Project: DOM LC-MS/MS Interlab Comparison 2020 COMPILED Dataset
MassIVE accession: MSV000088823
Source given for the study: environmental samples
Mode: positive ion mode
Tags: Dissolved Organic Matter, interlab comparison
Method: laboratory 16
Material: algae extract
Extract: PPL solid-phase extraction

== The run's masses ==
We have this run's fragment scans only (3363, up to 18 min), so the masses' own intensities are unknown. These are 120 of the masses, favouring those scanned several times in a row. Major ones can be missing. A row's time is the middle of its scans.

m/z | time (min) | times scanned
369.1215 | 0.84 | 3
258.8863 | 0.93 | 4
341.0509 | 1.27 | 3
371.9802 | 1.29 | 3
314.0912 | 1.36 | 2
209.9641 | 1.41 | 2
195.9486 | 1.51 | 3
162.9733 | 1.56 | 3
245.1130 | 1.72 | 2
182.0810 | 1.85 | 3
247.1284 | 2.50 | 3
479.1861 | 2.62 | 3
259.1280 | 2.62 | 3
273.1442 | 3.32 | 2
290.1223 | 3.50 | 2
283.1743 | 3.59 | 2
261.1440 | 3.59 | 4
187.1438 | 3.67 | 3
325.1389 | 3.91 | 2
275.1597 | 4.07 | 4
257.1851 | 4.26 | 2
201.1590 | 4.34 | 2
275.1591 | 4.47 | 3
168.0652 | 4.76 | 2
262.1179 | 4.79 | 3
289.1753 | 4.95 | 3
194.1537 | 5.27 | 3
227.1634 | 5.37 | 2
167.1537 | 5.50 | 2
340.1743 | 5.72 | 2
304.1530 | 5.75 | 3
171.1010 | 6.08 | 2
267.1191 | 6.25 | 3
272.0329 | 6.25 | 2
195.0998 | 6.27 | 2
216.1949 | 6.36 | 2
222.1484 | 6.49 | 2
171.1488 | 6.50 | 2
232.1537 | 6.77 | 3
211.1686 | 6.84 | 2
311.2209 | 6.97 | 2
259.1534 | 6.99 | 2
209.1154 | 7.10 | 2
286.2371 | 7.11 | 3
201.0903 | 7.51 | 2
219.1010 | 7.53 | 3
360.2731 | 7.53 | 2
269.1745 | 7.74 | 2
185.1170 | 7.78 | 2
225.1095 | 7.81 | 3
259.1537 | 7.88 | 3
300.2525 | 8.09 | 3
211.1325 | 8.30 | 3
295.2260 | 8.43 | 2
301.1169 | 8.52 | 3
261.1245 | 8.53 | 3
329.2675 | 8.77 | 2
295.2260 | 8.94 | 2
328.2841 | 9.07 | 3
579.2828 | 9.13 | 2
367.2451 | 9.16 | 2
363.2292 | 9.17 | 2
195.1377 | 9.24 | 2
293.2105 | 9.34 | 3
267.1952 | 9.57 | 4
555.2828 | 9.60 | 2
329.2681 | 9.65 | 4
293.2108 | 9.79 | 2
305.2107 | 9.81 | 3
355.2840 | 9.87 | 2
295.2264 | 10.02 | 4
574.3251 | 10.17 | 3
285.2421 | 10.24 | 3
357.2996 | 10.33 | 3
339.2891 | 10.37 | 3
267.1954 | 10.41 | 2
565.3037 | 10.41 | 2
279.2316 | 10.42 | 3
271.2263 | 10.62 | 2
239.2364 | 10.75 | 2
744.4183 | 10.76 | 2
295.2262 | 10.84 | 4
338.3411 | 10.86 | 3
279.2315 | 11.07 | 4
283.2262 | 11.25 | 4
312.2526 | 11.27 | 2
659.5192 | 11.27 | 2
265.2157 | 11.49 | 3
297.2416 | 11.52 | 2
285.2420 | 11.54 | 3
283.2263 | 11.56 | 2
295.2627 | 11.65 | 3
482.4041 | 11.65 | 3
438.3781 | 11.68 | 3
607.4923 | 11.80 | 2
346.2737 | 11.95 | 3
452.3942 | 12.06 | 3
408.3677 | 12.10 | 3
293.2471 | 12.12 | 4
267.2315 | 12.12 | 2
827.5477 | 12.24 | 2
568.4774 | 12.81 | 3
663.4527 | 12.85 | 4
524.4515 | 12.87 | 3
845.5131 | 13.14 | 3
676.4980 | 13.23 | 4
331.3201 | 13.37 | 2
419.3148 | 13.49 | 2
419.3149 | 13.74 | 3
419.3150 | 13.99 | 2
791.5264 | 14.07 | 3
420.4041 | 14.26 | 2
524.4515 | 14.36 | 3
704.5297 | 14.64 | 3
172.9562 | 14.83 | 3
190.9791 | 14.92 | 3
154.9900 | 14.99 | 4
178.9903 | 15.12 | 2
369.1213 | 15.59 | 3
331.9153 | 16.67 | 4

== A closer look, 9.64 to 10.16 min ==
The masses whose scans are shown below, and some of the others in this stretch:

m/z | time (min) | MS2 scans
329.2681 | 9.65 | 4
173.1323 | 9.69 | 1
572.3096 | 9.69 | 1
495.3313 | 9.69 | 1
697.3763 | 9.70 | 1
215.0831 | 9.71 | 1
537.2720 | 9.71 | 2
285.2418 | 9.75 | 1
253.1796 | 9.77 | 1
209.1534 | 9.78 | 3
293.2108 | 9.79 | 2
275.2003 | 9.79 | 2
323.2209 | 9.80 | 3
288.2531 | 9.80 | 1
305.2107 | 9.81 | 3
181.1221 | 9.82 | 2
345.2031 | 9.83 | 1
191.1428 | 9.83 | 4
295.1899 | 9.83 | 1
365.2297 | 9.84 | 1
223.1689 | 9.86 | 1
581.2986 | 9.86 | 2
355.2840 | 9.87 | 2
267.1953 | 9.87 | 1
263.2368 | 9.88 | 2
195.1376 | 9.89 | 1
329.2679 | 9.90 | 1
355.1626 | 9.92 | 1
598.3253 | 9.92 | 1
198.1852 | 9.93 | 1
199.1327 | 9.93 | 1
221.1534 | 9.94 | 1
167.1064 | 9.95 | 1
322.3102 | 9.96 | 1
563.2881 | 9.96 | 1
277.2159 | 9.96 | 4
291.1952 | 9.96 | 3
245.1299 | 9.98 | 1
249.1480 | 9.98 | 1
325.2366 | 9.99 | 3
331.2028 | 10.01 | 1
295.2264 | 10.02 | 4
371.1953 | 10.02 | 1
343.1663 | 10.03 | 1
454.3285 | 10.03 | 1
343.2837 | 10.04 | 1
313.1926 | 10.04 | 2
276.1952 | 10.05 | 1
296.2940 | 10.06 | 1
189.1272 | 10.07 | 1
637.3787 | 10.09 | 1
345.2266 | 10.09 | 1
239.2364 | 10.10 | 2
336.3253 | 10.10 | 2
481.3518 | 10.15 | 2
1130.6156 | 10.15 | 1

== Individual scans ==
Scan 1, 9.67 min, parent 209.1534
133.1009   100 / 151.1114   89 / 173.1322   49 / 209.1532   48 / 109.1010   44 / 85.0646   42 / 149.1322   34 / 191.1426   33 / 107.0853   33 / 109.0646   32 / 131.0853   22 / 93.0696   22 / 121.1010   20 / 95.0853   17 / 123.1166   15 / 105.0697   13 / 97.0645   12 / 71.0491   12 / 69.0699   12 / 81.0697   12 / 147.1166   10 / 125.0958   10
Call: Ion formula C13H21O2+; adduct and structure open.
Fragment ions: m/z 69.0699 C5H9+; m/z 71.0491 C4H7O+; m/z 81.0697 C6H9+; m/z 85.0646 C5H9O+; m/z 93.0696 C7H9+; m/z 95.0853 C7H11+; m/z 97.0645 C6H9O+; m/z 105.0697 C8H9+; m/z 107.0853 C8H11+; m/z 109.0646 C7H9O+; m/z 109.1010 C8H13+; m/z 121.1010 C9H13+ (C4H8O2 lost); m/z 123.1166 C9H15+ (C4H6O2 lost); m/z 125.0958 C8H13O+ (C5H8O lost); m/z 131.0853 C10H11+; m/z 133.1009 C10H13+ (C3H8O2 lost); m/z 147.1166 C11H15+ (C2H6O2 lost); m/z 149.1322 C11H17+ (C2H4O2 lost); m/z 151.1114 C10H15O+ (C3H6O lost); m/z 173.1322 C13H17+ (2 H2O lost); m/z 191.1426 C13H19O+ (H2O lost); m/z 209.1532 precursor

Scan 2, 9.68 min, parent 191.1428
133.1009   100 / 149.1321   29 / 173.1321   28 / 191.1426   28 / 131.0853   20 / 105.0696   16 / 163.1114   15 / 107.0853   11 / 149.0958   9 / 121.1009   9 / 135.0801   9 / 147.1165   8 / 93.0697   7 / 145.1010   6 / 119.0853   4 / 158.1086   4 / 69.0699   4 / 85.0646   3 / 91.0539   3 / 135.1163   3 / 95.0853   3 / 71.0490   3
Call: Ion formula C13H19O+; adduct and structure open.
Fragment ions: m/z 93.0697 C7H9+ (C6H10O lost); m/z 105.0696 C8H9+ (C5H10O lost); m/z 107.0853 C8H11+ (C5H8O lost); m/z 119.0853 C9H11+ (C4H8O lost); m/z 121.1009 C9H13+ (C4H6O lost); m/z 131.0853 C10H11+ (C3H8O lost); m/z 133.1009 C10H13+ (C3H6O lost); m/z 135.0801 C9H11O+ (C4H8 lost); m/z 145.1010 C11H13+ (C2H6O lost); m/z 147.1165 C11H15+ (C2H4O lost); m/z 149.0958 C10H13O+ (C3H6 lost); m/z 149.1321 C11H17+ (C2H2O lost); m/z 163.1114 C11H15O+ (C2H4 lost); m/z 173.1321 C13H17+ (H2O lost); m/z 191.1426 precursor

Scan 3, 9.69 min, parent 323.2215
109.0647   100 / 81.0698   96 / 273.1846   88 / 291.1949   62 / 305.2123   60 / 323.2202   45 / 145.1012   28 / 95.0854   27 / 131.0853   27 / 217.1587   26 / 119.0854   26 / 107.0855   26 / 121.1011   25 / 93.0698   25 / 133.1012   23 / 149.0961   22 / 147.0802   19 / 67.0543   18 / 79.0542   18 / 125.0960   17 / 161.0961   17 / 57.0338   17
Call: Ion formula C19H31O4+; adduct and structure open.
Fragment ions: m/z 57.0338 C3H5O+; m/z 67.0543 C5H7+; m/z 79.0542 C6H7+; m/z 81.0698 C6H9+; m/z 93.0698 C7H9+; m/z 95.0854 C7H11+; m/z 107.0855 C8H11+; m/z 109.0647 C7H9O+; m/z 119.0854 C9H11+; m/z 121.1011 C9H13+; m/z 125.0960 C8H13O+; m/z 131.0853 C10H11+; m/z 133.1012 C10H13+; m/z 145.1012 C11H13+; m/z 147.0802 C10H11O+; m/z 149.0961 C10H13O+; m/z 161.0961 C11H13O+; m/z 217.1587 C15H21O+; m/z 273.1846 C18H25O2+; m/z 291.1949 C18H27O3+ (CH4O lost); m/z 323.2202 precursor

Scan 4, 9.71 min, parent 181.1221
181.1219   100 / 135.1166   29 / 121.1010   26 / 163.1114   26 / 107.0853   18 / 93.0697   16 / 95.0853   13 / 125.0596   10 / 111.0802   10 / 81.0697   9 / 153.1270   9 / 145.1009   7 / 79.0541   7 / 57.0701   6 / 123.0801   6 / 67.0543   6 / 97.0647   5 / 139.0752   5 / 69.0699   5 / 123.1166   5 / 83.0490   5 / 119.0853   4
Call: Dihydroactinidiolide, C11H16O2, [M+H]+, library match (level 2). SMILES CC1(C)CCCC2(C)OC(=O)C=C12.
Fragment ions: m/z 57.0701 C4H9+; m/z 67.0543 C5H7+; m/z 69.0699 C5H9+; m/z 79.0541 C6H7+; m/z 81.0697 C6H9+; m/z 93.0697 C7H9+ (C4H8O2 lost); m/z 95.0853 C7H11+ (C4H6O2 lost); m/z 97.0647 C6H9O+ (C5H8O lost); m/z 107.0853 C8H11+ (C3H6O2 lost); m/z 119.0853 C9H11+ (C2H6O2 lost); m/z 121.1010 C9H13+ (C2H4O2 lost); m/z 123.0801 C8H11O+ (C3H6O lost); m/z 125.0596 C7H9O2+ (C4H8 lost); m/z 135.1166 C10H15+ (CH2O2 lost); m/z 139.0752 C8H11O2+ (C3H6 lost); m/z 145.1009 C11H13+ (2 H2O lost); m/z 153.1270 C10H17O+ (CO lost); m/z 163.1114 C11H15O+ (H2O lost); m/z 181.1219 precursor

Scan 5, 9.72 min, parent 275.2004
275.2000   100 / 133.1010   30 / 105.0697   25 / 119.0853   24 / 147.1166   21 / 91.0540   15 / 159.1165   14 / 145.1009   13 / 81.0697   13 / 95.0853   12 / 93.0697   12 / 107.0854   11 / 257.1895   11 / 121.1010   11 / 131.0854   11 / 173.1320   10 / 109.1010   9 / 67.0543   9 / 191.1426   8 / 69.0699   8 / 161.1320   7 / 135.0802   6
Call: Ion formula C18H27O2+; adduct and structure open.
Fragment ions: m/z 67.0543 C5H7+; m/z 69.0699 C5H9+; m/z 81.0697 C6H9+; m/z 91.0540 C7H7+; m/z 93.0697 C7H9+; m/z 95.0853 C7H11+; m/z 105.0697 C8H9+; m/z 107.0854 C8H11+; m/z 109.1010 C8H13+; m/z 119.0853 C9H11+; m/z 121.1010 C9H13+; m/z 131.0854 C10H11+; m/z 133.1010 C10H13+; m/z 135.0802 C9H11O+; m/z 145.1009 C11H13+; m/z 147.1166 C11H15+; m/z 159.1165 C12H15+; m/z 161.1320 C12H17+; m/z 173.1320 C13H17+; m/z 191.1426 C13H19O+ (C5H8O lost); m/z 257.1895 C18H25O+ (H2O lost); m/z 275.2000 precursor

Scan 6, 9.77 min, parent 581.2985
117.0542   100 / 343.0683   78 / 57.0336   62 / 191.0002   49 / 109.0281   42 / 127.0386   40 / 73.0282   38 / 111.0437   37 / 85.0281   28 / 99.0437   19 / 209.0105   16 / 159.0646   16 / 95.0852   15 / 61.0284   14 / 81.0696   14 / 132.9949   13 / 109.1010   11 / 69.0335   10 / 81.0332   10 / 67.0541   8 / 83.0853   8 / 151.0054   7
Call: Ranked ion formulas (unconfirmed): C27H49O11S+ 0.66. Top candidate: [M+H]+ of C27H48O11S. Assuming C27H49O11S+: assigned ions: 343.0683 C11H19O10S+, 209.0105 C6H9O6S+, 191.0002 C6H7O5S+, 159.0646 C7H11O4+, 151.0054 C4H7O4S+, 132.9949 C4H5O3S+, 127.0386 C6H7O3+, 117.0542 C5H9O3+, 111.0437 C6H7O2+, 109.1010 C8H13+, 109.0281 C6H5O2+, 99.0437 C5H7O2+, 95.0852 C7H11+, 85.0281 C4H5O2+, 83.0853 C6H11+, 81.0696 C6H9+, 81.0332 C5H5O+, 73.0282 C3H5O2+, 69.0335 C4H5O+, 67.0541 C5H7+, 61.0284 C2H5O2+, 57.0336 C3H5O+.

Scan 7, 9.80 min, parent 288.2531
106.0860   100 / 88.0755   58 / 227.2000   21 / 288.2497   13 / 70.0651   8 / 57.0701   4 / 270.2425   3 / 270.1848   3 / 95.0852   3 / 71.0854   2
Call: Level 2: Lauryl diethanolamide | C16H33NO3 | [M+H]+ | C(CCC)CCCCCCCC(=O)N(CCO)CCO Chain, branch and double-bond positions are not determined.
Fragment ions: m/z 57.0701 C4H9+; m/z 70.0651 C4H8N+; m/z 71.0854 C5H11+; m/z 88.0755 C4H10NO+; m/z 95.0852 C7H11+; m/z 106.0860 C4H12NO2+; m/z 227.2000 C14H27O2+ (C2H7NO lost); m/z 270.2425 C16H32NO2+ (H2O lost); m/z 288.2497 precursor

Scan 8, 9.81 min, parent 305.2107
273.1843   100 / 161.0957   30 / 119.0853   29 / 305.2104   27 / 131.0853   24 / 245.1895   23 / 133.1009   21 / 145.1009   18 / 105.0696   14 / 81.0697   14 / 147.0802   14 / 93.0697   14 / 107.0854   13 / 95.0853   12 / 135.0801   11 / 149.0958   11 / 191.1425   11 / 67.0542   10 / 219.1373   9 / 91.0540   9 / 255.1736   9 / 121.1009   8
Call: Level 3: related to the [M+H-2H2O]+ ion of Butaprost, CCCC1(C(O)CC=CC2C(O)CC(=O)C2CCCCCCC(=O)OC)CCC1, with -C5H8 (-68.0626 Da). (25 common, 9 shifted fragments) Ion formula C19H29O3+. Treat the relationship as a lead only.
Fragment ions: m/z 67.0542 C5H7+; m/z 81.0697 C6H9+; m/z 91.0540 C7H7+; m/z 93.0697 C7H9+; m/z 95.0853 C7H11+; m/z 105.0696 C8H9+; m/z 107.0854 C8H11+; m/z 119.0853 C9H11+; m/z 121.1009 C9H13+; m/z 131.0853 C10H11+; m/z 133.1009 C10H13+; m/z 145.1009 C11H13+; m/z 161.0957 C11H13O+; m/z 219.1373 C14H19O2+ (C5H10O lost); m/z 245.1895 C17H25O+ (C2H4O2 lost); m/z 255.1736 C18H23O+; m/z 273.1843 C18H25O2+ (CH4O lost); m/z 305.2104 precursor

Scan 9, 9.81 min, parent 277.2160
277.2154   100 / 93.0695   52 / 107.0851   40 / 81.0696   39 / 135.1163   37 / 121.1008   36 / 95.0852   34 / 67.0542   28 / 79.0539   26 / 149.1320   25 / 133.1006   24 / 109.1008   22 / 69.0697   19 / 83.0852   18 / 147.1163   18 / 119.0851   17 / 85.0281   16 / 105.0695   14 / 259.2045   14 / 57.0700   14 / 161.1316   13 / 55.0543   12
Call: Ion formula C18H29O2+; adduct and structure open.
Fragment ions: m/z 55.0543 C4H7+; m/z 57.0700 C4H9+; m/z 67.0542 C5H7+; m/z 69.0697 C5H9+; m/z 79.0539 C6H7+; m/z 81.0696 C6H9+; m/z 83.0852 C6H11+; m/z 85.0281 C4H5O2+; m/z 93.0695 C7H9+; m/z 95.0852 C7H11+; m/z 105.0695 C8H9+; m/z 107.0851 C8H11+; m/z 109.1008 C8H13+; m/z 119.0851 C9H11+; m/z 121.1008 C9H13+; m/z 133.1006 C10H13+; m/z 135.1163 C10H15+; m/z 147.1163 C11H15+; m/z 149.1320 C11H17+; m/z 161.1316 C12H17+; m/z 259.2045 C18H27O+ (H2O lost); m/z 277.2154 precursor

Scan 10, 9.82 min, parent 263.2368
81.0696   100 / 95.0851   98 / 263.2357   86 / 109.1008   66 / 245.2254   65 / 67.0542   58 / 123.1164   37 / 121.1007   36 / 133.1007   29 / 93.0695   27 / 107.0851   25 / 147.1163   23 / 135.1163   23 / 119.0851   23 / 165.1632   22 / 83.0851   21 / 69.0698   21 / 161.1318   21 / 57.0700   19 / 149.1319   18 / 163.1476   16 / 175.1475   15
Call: Ion formula C18H31O+; adduct and structure open. Likely class: Fatty Acyls.
Fragment ions: m/z 57.0700 C4H9+; m/z 67.0542 C5H7+; m/z 69.0698 C5H9+; m/z 81.0696 C6H9+; m/z 83.0851 C6H11+; m/z 93.0695 C7H9+; m/z 95.0851 C7H11+; m/z 107.0851 C8H11+; m/z 109.1008 C8H13+; m/z 119.0851 C9H11+; m/z 121.1007 C9H13+; m/z 123.1164 C9H15+; m/z 133.1007 C10H13+; m/z 135.1163 C10H15+; m/z 147.1163 C11H15+; m/z 149.1319 C11H17+; m/z 161.1318 C12H17+; m/z 163.1476 C12H19+; m/z 165.1632 C12H21+ (C6H10O lost); m/z 175.1475 C13H19+ (C5H12O lost); m/z 245.2254 C18H29+ (H2O lost); m/z 263.2357 precursor

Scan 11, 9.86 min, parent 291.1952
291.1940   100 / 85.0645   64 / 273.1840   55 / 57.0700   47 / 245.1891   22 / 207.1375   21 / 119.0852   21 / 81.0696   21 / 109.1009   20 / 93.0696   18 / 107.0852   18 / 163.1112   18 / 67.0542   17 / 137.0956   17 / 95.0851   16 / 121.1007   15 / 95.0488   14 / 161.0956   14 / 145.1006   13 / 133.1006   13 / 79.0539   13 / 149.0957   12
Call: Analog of FA 18:4; mass difference +13.9793, +O -H2. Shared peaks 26, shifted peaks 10. That gives C18H26O3 ([M+H]+). Treat the relationship as a lead only.
Fragment ions: m/z 57.0700 C4H9+; m/z 67.0542 C5H7+; m/z 79.0539 C6H7+; m/z 81.0696 C6H9+; m/z 85.0645 C5H9O+; m/z 93.0696 C7H9+; m/z 95.0488 C6H7O+; m/z 95.0851 C7H11+; m/z 107.0852 C8H11+; m/z 109.1009 C8H13+; m/z 119.0852 C9H11+; m/z 121.1007 C9H13+; m/z 133.1006 C10H13+; m/z 137.0956 C9H13O+; m/z 145.1006 C11H13+; m/z 149.0957 C10H13O+; m/z 161.0956 C11H13O+; m/z 163.1112 C11H15O+; m/z 207.1375 C13H19O2+ (C5H8O lost); m/z 273.1840 C18H25O2+ (H2O lost); m/z 291.1940 precursor

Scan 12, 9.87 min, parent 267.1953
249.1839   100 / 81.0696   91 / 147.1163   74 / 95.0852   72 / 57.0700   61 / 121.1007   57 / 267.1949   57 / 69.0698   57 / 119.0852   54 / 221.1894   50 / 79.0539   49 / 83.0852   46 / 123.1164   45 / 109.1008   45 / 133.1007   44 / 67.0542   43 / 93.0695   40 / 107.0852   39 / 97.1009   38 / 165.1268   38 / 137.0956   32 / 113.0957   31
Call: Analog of b-Caryophyllene oxide (C=C1CCC2OC2(C)CCC2C1CC2(C)C); mass difference +46.0055, +CH2O2. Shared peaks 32, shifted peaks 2. Formula C16H26O3, [M+H]+. The formula is firmer than the structure.
Fragment ions: m/z 57.0700 C4H9+; m/z 67.0542 C5H7+; m/z 69.0698 C5H9+; m/z 79.0539 C6H7+; m/z 81.0696 C6H9+; m/z 83.0852 C6H11+; m/z 93.0695 C7H9+; m/z 95.0852 C7H11+; m/z 97.1009 C7H13+; m/z 107.0852 C8H11+; m/z 109.1008 C8H13+; m/z 113.0957 C7H13O+; m/z 119.0852 C9H11+; m/z 121.1007 C9H13+; m/z 123.1164 C9H15+; m/z 133.1007 C10H13+; m/z 137.0956 C9H13O+; m/z 147.1163 C11H15+; m/z 165.1268 C11H17O+; m/z 221.1894 C15H25O+ (CH2O2 lost); m/z 249.1839 C16H25O2+ (H2O lost); m/z 267.1949 precursor

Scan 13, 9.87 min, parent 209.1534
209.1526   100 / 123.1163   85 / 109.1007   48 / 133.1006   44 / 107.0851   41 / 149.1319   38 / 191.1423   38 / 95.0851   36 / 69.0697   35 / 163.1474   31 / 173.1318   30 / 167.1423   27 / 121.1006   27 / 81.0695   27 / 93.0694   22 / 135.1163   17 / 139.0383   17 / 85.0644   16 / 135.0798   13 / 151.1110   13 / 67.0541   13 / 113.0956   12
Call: Ion formula C13H21O2+; adduct and structure open.
Fragment ions: m/z 67.0541 C5H7+; m/z 69.0697 C5H9+; m/z 81.0695 C6H9+; m/z 85.0644 C5H9O+; m/z 93.0694 C7H9+; m/z 95.0851 C7H11+; m/z 107.0851 C8H11+; m/z 109.1007 C8H13+; m/z 113.0956 C7H13O+ (C6H8O lost); m/z 121.1006 C9H13+ (C4H8O2 lost); m/z 123.1163 C9H15+ (C4H6O2 lost); m/z 133.1006 C10H13+ (C3H8O2 lost); m/z 135.0798 C9H11O+ (C4H10O lost); m/z 135.1163 C10H15+ (C3H6O2 lost); m/z 149.1319 C11H17+ (C2H4O2 lost); m/z 151.1110 C10H15O+ (C3H6O lost); m/z 163.1474 C12H19+ (CH2O2 lost); m/z 167.1423 C11H19O+ (C2H2O lost); m/z 173.1318 C13H17+ (2 H2O lost); m/z 191.1423 C13H19O+ (H2O lost); m/z 209.1526 precursor

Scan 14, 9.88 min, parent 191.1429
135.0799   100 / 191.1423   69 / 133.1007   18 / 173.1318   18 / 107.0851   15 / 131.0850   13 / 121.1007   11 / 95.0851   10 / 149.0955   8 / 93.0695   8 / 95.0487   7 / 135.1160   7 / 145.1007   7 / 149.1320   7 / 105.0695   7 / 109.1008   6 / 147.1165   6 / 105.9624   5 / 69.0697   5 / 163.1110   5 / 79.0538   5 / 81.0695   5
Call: Ion formula C13H19O+; adduct and structure open.
Fragment ions: m/z 69.0697 C5H9+; m/z 79.0538 C6H7+; m/z 81.0695 C6H9+; m/z 93.0695 C7H9+ (C6H10O lost); m/z 95.0487 C6H7O+ (C7H12 lost); m/z 95.0851 C7H11+ (C6H8O lost); m/z 105.0695 C8H9+ (C5H10O lost); m/z 107.0851 C8H11+ (C5H8O lost); m/z 109.1008 C8H13+ (C5H6O lost); m/z 121.1007 C9H13+ (C4H6O lost); m/z 131.0850 C10H11+ (C3H8O lost); m/z 133.1007 C10H13+ (C3H6O lost); m/z 135.0799 C9H11O+ (C4H8 lost); m/z 135.1160 C10H15+ (C3H4O lost); m/z 145.1007 C11H13+ (C2H6O lost); m/z 147.1165 C11H15+ (C2H4O lost); m/z 149.0955 C10H13O+ (C3H6 lost); m/z 149.1320 C11H17+ (C2H2O lost); m/z 163.1110 C11H15O+ (C2H4 lost); m/z 173.1318 C13H17+ (H2O lost); m/z 191.1423 precursor

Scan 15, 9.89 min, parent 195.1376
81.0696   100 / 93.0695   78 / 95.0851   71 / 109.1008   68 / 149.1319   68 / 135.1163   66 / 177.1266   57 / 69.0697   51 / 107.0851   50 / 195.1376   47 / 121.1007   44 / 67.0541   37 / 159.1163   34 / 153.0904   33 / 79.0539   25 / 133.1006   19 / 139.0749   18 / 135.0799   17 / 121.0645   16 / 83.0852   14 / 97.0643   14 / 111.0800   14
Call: Ion formula C12H19O2+; adduct and structure open.
Fragment ions: m/z 67.0541 C5H7+; m/z 69.0697 C5H9+; m/z 79.0539 C6H7+; m/z 81.0696 C6H9+; m/z 83.0852 C6H11+; m/z 93.0695 C7H9+; m/z 95.0851 C7H11+; m/z 97.0643 C6H9O+ (C6H10O lost); m/z 107.0851 C8H11+ (C4H8O2 lost); m/z 109.1008 C8H13+ (C4H6O2 lost); m/z 111.0800 C7H11O+ (C5H8O lost); m/z 121.0645 C8H9O+ (C4H10O lost); m/z 121.1007 C9H13+ (C3H6O2 lost); m/z 133.1006 C10H13+ (C2H6O2 lost); m/z 135.0799 C9H11O+ (C3H8O lost); m/z 135.1163 C10H15+ (C2H4O2 lost); m/z 139.0749 C8H11O2+ (C4H8 lost); m/z 149.1319 C11H17+ (CH2O2 lost); m/z 153.0904 C9H13O2+ (C3H6 lost); m/z 159.1163 C12H15+ (2 H2O lost); m/z 177.1266 C12H17O+ (H2O lost); m/z 195.1376 precursor

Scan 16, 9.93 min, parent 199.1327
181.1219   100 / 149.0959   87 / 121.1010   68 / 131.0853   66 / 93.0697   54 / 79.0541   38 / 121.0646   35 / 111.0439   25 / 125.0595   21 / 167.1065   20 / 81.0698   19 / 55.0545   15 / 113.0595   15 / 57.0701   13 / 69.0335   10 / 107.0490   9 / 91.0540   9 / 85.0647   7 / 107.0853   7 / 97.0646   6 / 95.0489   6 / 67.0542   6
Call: C11H19O3+; most likely C11H18O3 as [M+H]+. No structure assigned.
Fragment ions: m/z 55.0545 C4H7+; m/z 57.0701 C4H9+; m/z 67.0542 C5H7+; m/z 69.0335 C4H5O+; m/z 79.0541 C6H7+; m/z 81.0698 C6H9+; m/z 85.0647 C5H9O+; m/z 91.0540 C7H7+; m/z 93.0697 C7H9+; m/z 95.0489 C6H7O+; m/z 97.0646 C6H9O+; m/z 107.0490 C7H7O+; m/z 107.0853 C8H11+ (C3H8O3 lost); m/z 111.0439 C6H7O2+ (C5H12O lost); m/z 113.0595 C6H9O2+ (C5H10O lost); m/z 121.0646 C8H9O+; m/z 121.1010 C9H13+ (C2H6O3 lost); m/z 125.0595 C7H9O2+ (C4H10O lost); m/z 131.0853 C10H11+; m/z 149.0959 C10H13O+; m/z 167.1065 C10H15O2+ (CH4O lost); m/z 181.1219 C11H17O2+ (H2O lost)

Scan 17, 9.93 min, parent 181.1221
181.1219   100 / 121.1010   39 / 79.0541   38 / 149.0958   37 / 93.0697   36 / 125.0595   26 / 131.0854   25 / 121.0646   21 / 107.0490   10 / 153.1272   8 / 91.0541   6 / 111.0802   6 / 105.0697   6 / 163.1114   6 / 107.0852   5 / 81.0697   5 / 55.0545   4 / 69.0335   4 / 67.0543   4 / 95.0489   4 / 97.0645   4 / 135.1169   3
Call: Ion formula C11H17O2+; adduct and structure open.
Fragment ions: m/z 55.0545 C4H7+; m/z 67.0543 C5H7+; m/z 69.0335 C4H5O+; m/z 79.0541 C6H7+; m/z 81.0697 C6H9+; m/z 91.0541 C7H7+ (C4H10O2 lost); m/z 93.0697 C7H9+ (C4H8O2 lost); m/z 95.0489 C6H7O+ (C5H10O lost); m/z 97.0645 C6H9O+ (C5H8O lost); m/z 105.0697 C8H9+ (C3H8O2 lost); m/z 107.0490 C7H7O+ (C4H10O lost); m/z 107.0852 C8H11+ (C3H6O2 lost); m/z 111.0802 C7H11O+ (C4H6O lost); m/z 121.0646 C8H9O+ (C3H8O lost); m/z 121.1010 C9H13+ (C2H4O2 lost); m/z 125.0595 C7H9O2+ (C4H8 lost); m/z 131.0854 C10H11+; m/z 135.1169 C10H15+ (CH2O2 lost); m/z 149.0958 C10H13O+ (CH4O lost); m/z 153.1272 C10H17O+ (CO lost); m/z 163.1114 C11H15O+ (H2O lost); m/z 181.1219 precursor

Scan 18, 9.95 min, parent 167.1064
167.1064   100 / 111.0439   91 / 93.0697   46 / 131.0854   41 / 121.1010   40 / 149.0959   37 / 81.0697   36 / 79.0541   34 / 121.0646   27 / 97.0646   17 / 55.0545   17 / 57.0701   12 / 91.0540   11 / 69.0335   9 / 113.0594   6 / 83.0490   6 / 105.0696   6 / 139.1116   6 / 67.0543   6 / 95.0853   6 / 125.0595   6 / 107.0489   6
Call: Ion formula C10H15O2+; adduct and structure open.
Fragment ions: m/z 55.0545 C4H7+; m/z 57.0701 C4H9+; m/z 67.0543 C5H7+; m/z 69.0335 C4H5O+ (C6H10O lost); m/z 79.0541 C6H7+ (C4H8O2 lost); m/z 81.0697 C6H9+ (C4H6O2 lost); m/z 83.0490 C5H7O+ (C5H8O lost); m/z 91.0540 C7H7+ (C3H8O2 lost); m/z 93.0697 C7H9+ (C3H6O2 lost); m/z 95.0853 C7H11+ (C3H4O2 lost); m/z 97.0646 C6H9O+ (C4H6O lost); m/z 105.0696 C8H9+ (C2H6O2 lost); m/z 107.0489 C7H7O+ (C3H8O lost); m/z 111.0439 C6H7O2+ (C4H8 lost); m/z 113.0594 C6H9O2+ (C4H6 lost); m/z 121.0646 C8H9O+ (C2H6O lost); m/z 121.1010 C9H13+ (CH2O2 lost); m/z 125.0595 C7H9O2+ (C3H6 lost); m/z 131.0854 C10H11+ (2 H2O lost); m/z 139.1116 C9H15O+ (CO lost); m/z 149.0959 C10H13O+ (H2O lost); m/z 167.1064 precursor

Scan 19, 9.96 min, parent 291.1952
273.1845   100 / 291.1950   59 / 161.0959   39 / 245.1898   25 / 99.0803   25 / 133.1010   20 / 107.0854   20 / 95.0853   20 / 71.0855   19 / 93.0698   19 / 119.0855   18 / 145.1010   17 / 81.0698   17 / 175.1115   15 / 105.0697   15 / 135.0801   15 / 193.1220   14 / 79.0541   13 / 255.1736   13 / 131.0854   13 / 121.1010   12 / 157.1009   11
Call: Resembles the [M+H-2H2O]+ spectrum of FA 18:2;O3 (m/z 293.2111); the precursor differs by -H2. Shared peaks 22, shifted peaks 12. Ion formula C18H27O3+. The formula is firmer than the structure.
Fragment ions: m/z 79.0541 C6H7+; m/z 81.0698 C6H9+; m/z 93.0698 C7H9+; m/z 95.0853 C7H11+; m/z 105.0697 C8H9+; m/z 107.0854 C8H11+; m/z 119.0855 C9H11+; m/z 121.1010 C9H13+; m/z 131.0854 C10H11+; m/z 133.1010 C10H13+; m/z 135.0801 C9H11O+; m/z 145.1010 C11H13+; m/z 157.1009 C12H13+; m/z 161.0959 C11H13O+; m/z 245.1898 C17H25O+ (CH2O2 lost); m/z 255.1736 C18H23O+ (2 H2O lost); m/z 273.1845 C18H25O2+ (H2O lost); m/z 291.1950 precursor

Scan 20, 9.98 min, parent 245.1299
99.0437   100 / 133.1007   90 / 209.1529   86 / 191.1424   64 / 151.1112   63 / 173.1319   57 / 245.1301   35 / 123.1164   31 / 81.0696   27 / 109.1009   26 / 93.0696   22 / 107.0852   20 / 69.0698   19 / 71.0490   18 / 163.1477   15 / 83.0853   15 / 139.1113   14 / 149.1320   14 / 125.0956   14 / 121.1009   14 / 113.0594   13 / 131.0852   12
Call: Best ion formula, uncertain: C14H22KO+. Another ion of the same compound would help confirm this.
Fragment ions: m/z 69.0698 C5H9+; m/z 71.0490 C4H7O+; m/z 81.0696 C6H9+; m/z 83.0853 C6H11+; m/z 93.0696 C7H9+; m/z 107.0852 C8H11+; m/z 109.1009 C8H13+; m/z 121.1009 C9H13+; m/z 123.1164 C9H15+; m/z 125.0956 C8H13O+; m/z 131.0852 C10H11+; m/z 133.1007 C10H13+; m/z 139.1113 C9H15O+; m/z 149.1320 C11H17+ (C3H5KO lost); m/z 151.1112 C10H15O+ (C4H7K lost); m/z 163.1477 C12H19+ (C2H3KO lost); m/z 173.1319 C13H17+; m/z 191.1424 C13H19O+ (CH3K lost); m/z 245.1301 precursor

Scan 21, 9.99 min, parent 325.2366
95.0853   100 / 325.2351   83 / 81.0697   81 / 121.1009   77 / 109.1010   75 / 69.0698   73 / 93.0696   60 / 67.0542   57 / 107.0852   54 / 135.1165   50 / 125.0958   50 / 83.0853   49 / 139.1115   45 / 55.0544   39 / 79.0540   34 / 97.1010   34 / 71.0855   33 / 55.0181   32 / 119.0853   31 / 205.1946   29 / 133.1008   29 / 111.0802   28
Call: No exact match. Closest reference: MG 16:1 ([M+H-H2O]+ 311.2581), shifted by +13.9793 (+O -H2). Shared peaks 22, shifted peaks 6. Ion formula C19H33O4+. Likely change: CH2 oxidized to a carbonyl. Treat the relationship as a lead only.
Fragment ions: m/z 55.0544 C4H7+; m/z 67.0542 C5H7+; m/z 69.0698 C5H9+; m/z 71.0855 C5H11+; m/z 79.0540 C6H7+; m/z 81.0697 C6H9+; m/z 83.0853 C6H11+; m/z 93.0696 C7H9+; m/z 95.0853 C7H11+; m/z 97.1010 C7H13+; m/z 107.0852 C8H11+; m/z 109.1010 C8H13+; m/z 111.0802 C7H11O+; m/z 119.0853 C9H11+; m/z 121.1009 C9H13+; m/z 125.0958 C8H13O+; m/z 135.1165 C10H15+; m/z 139.1115 C9H15O+; m/z 325.2351 precursor

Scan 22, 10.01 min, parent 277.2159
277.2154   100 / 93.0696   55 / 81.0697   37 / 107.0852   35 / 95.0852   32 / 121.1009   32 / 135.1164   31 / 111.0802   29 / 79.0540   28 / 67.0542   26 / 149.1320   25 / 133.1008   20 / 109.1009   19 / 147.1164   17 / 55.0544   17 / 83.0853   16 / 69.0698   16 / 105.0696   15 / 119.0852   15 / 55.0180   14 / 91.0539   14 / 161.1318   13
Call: Ion formula C18H29O2+; adduct and structure open.
Fragment ions: m/z 55.0180 C3H3O+; m/z 55.0544 C4H7+; m/z 67.0542 C5H7+; m/z 69.0698 C5H9+; m/z 79.0540 C6H7+; m/z 81.0697 C6H9+; m/z 83.0853 C6H11+; m/z 91.0539 C7H7+; m/z 93.0696 C7H9+; m/z 95.0852 C7H11+; m/z 105.0696 C8H9+; m/z 107.0852 C8H11+; m/z 109.1009 C8H13+; m/z 111.0802 C7H11O+; m/z 119.0852 C9H11+; m/z 121.1009 C9H13+; m/z 133.1008 C10H13+; m/z 135.1164 C10H15+; m/z 147.1164 C11H15+; m/z 149.1320 C11H17+; m/z 161.1318 C12H17+; m/z 277.2154 precursor

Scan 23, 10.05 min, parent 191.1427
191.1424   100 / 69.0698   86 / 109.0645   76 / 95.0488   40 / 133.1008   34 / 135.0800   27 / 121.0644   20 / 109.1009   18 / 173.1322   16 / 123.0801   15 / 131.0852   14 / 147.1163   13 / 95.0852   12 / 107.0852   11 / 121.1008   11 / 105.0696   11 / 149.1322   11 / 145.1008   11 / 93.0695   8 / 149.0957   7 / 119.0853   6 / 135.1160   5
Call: Ion formula C13H19O+; adduct and structure open.
Fragment ions: m/z 69.0698 C5H9+; m/z 93.0695 C7H9+ (C6H10O lost); m/z 95.0488 C6H7O+ (C7H12 lost); m/z 95.0852 C7H11+ (C6H8O lost); m/z 105.0696 C8H9+ (C5H10O lost); m/z 107.0852 C8H11+ (C5H8O lost); m/z 109.0645 C7H9O+ (C6H10 lost); m/z 109.1009 C8H13+ (C5H6O lost); m/z 119.0853 C9H11+ (C4H8O lost); m/z 121.0644 C8H9O+ (C5H10 lost); m/z 121.1008 C9H13+ (C4H6O lost); m/z 123.0801 C8H11O+ (C5H8 lost); m/z 131.0852 C10H11+ (C3H8O lost); m/z 133.1008 C10H13+ (C3H6O lost); m/z 135.0800 C9H11O+ (C4H8 lost); m/z 135.1160 C10H15+ (C3H4O lost); m/z 145.1008 C11H13+ (C2H6O lost); m/z 147.1163 C11H15+ (C2H4O lost); m/z 149.0957 C10H13O+ (C3H6 lost); m/z 149.1322 C11H17+ (C2H2O lost); m/z 173.1322 C13H17+ (H2O lost); m/z 191.1424 precursor

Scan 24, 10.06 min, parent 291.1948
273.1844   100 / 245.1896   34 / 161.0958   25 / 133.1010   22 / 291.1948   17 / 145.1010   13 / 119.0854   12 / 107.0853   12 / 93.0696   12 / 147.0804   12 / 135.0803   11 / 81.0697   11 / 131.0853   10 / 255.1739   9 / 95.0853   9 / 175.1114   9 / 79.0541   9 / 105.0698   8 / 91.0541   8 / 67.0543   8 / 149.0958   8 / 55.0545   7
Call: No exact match. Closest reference: Prostaglandin A1, CCCCCC(O)C=CC1C=CC(=O)C1CCCCCCC(=O)O ([M+H-H2O]+ 319.2268), shifted by -28.0313 (-C2H4). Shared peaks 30, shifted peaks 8. Ion formula C18H27O3+. The formula is firmer than the structure.
Fragment ions: m/z 55.0545 C4H7+; m/z 67.0543 C5H7+; m/z 79.0541 C6H7+; m/z 81.0697 C6H9+; m/z 91.0541 C7H7+; m/z 93.0696 C7H9+; m/z 95.0853 C7H11+; m/z 105.0698 C8H9+; m/z 107.0853 C8H11+; m/z 119.0854 C9H11+; m/z 131.0853 C10H11+; m/z 133.1010 C10H13+; m/z 135.0803 C9H11O+; m/z 145.1010 C11H13+; m/z 147.0804 C10H11O+; m/z 161.0958 C11H13O+; m/z 175.1114 C12H15O+; m/z 245.1896 C17H25O+ (CH2O2 lost); m/z 255.1739 C18H23O+ (2 H2O lost); m/z 273.1844 C18H25O2+ (H2O lost); m/z 291.1948 precursor

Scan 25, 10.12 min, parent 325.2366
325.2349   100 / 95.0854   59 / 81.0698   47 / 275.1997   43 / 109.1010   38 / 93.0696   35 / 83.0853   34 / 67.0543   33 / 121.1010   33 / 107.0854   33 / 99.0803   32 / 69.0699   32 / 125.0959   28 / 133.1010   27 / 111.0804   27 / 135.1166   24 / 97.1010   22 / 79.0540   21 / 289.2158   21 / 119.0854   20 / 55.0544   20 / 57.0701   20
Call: Ion formula C19H33O4+; adduct and structure open.
Fragment ions: m/z 55.0544 C4H7+; m/z 57.0701 C4H9+; m/z 67.0543 C5H7+; m/z 69.0699 C5H9+; m/z 79.0540 C6H7+; m/z 81.0698 C6H9+; m/z 83.0853 C6H11+; m/z 93.0696 C7H9+; m/z 95.0854 C7H11+; m/z 97.1010 C7H13+; m/z 99.0803 C6H11O+; m/z 107.0854 C8H11+; m/z 109.1010 C8H13+; m/z 111.0804 C7H11O+; m/z 119.0854 C9H11+; m/z 121.1010 C9H13+; m/z 125.0959 C8H13O+; m/z 133.1010 C10H13+; m/z 135.1166 C10H15+; m/z 275.1997 C18H27O2+; m/z 289.2158 C19H29O2+ (2 H2O lost); m/z 325.2349 precursor

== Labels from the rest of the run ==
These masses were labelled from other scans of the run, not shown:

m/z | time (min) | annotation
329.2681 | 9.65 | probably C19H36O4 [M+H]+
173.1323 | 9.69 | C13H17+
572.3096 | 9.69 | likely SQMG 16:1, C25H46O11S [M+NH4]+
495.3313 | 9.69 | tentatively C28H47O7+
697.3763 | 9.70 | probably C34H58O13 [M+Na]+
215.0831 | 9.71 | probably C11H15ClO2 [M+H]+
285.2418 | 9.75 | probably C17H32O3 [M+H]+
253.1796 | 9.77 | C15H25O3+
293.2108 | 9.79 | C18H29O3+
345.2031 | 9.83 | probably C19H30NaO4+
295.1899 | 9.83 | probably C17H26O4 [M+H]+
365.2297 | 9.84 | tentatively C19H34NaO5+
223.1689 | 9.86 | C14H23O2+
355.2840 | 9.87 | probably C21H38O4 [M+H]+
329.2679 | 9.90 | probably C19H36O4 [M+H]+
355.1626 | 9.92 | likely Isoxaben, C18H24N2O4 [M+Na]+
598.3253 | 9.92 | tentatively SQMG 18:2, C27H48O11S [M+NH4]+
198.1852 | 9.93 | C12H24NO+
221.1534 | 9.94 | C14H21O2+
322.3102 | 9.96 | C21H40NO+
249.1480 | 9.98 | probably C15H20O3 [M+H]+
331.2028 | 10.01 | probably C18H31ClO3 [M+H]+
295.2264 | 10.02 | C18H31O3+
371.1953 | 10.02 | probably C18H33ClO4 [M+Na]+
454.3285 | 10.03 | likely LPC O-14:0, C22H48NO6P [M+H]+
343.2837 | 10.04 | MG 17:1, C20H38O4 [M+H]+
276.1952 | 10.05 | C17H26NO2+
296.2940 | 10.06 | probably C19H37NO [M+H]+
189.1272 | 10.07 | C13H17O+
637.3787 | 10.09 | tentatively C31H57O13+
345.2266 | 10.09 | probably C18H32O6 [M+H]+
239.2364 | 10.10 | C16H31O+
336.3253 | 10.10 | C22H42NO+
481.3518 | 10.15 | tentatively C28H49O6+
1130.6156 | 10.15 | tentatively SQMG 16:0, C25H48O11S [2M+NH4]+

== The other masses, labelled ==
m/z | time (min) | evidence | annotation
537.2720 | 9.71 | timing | probably [M+H-H2O]+ of the molecule that gives 572.3096 (likely SQMG 16:1)
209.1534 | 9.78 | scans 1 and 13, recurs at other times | C13H21O2+ (perhaps background, or a peak's tail)
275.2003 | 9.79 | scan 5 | C18H27O2+
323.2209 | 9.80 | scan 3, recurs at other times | C19H31O4+ (perhaps background, or a peak's tail)
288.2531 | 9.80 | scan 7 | putatively Lauryl diethanolamide or an isomer, C16H33NO3 [M+H]+, usually a lab contaminant
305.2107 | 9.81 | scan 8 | C19H29O3+
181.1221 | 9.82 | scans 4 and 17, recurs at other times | putatively Dihydroactinidiolide, C11H16O2 [M+H]+ (perhaps background, or a peak's tail)
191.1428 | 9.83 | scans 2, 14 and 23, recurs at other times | C13H19O+ (perhaps background, or a peak's tail)
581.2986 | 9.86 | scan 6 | not assigned
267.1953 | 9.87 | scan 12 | probably C16H26O3 [M+H]+
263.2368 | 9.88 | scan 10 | C18H31O+
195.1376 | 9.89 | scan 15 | C12H19O2+
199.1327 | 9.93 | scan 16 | probably C11H18O3 [M+H]+
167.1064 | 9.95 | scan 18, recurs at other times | C10H15O2+ (perhaps background, or a peak's tail)
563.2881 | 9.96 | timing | probably [M+H-H2O]+ of the molecule that gives 598.3253 (tentatively SQMG 18:2)
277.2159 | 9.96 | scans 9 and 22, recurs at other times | C18H29O2+ (perhaps background, or a peak's tail)
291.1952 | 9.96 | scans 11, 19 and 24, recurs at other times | probably C18H26O3 [M+H]+ (perhaps background, or a peak's tail)
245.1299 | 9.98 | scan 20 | tentatively C14H22KO+
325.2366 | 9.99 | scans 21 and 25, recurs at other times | C19H33O4+ (perhaps background, or a peak's tail)
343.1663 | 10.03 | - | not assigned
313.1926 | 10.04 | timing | probably [M+H-H2O]+ of the molecule that gives 331.2028 (C18H31ClO3)

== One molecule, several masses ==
- At 9.69 min, 2 masses probably come from one molecule, likely SQMG 16:1 (C25H46O11S): 572.3096 [M+NH4]+ and 537.2720 [M+H-H2O]+.
- At 9.92 min, 2 masses probably come from one molecule, tentatively SQMG 18:2 (C27H48O11S): 598.3253 [M+NH4]+ and 563.2881 [M+H-H2O]+.
- At 10.01 min, 2 masses probably come from one molecule, C18H31ClO3: 331.2028 [M+H]+ and 313.1926 [M+H-H2O]+.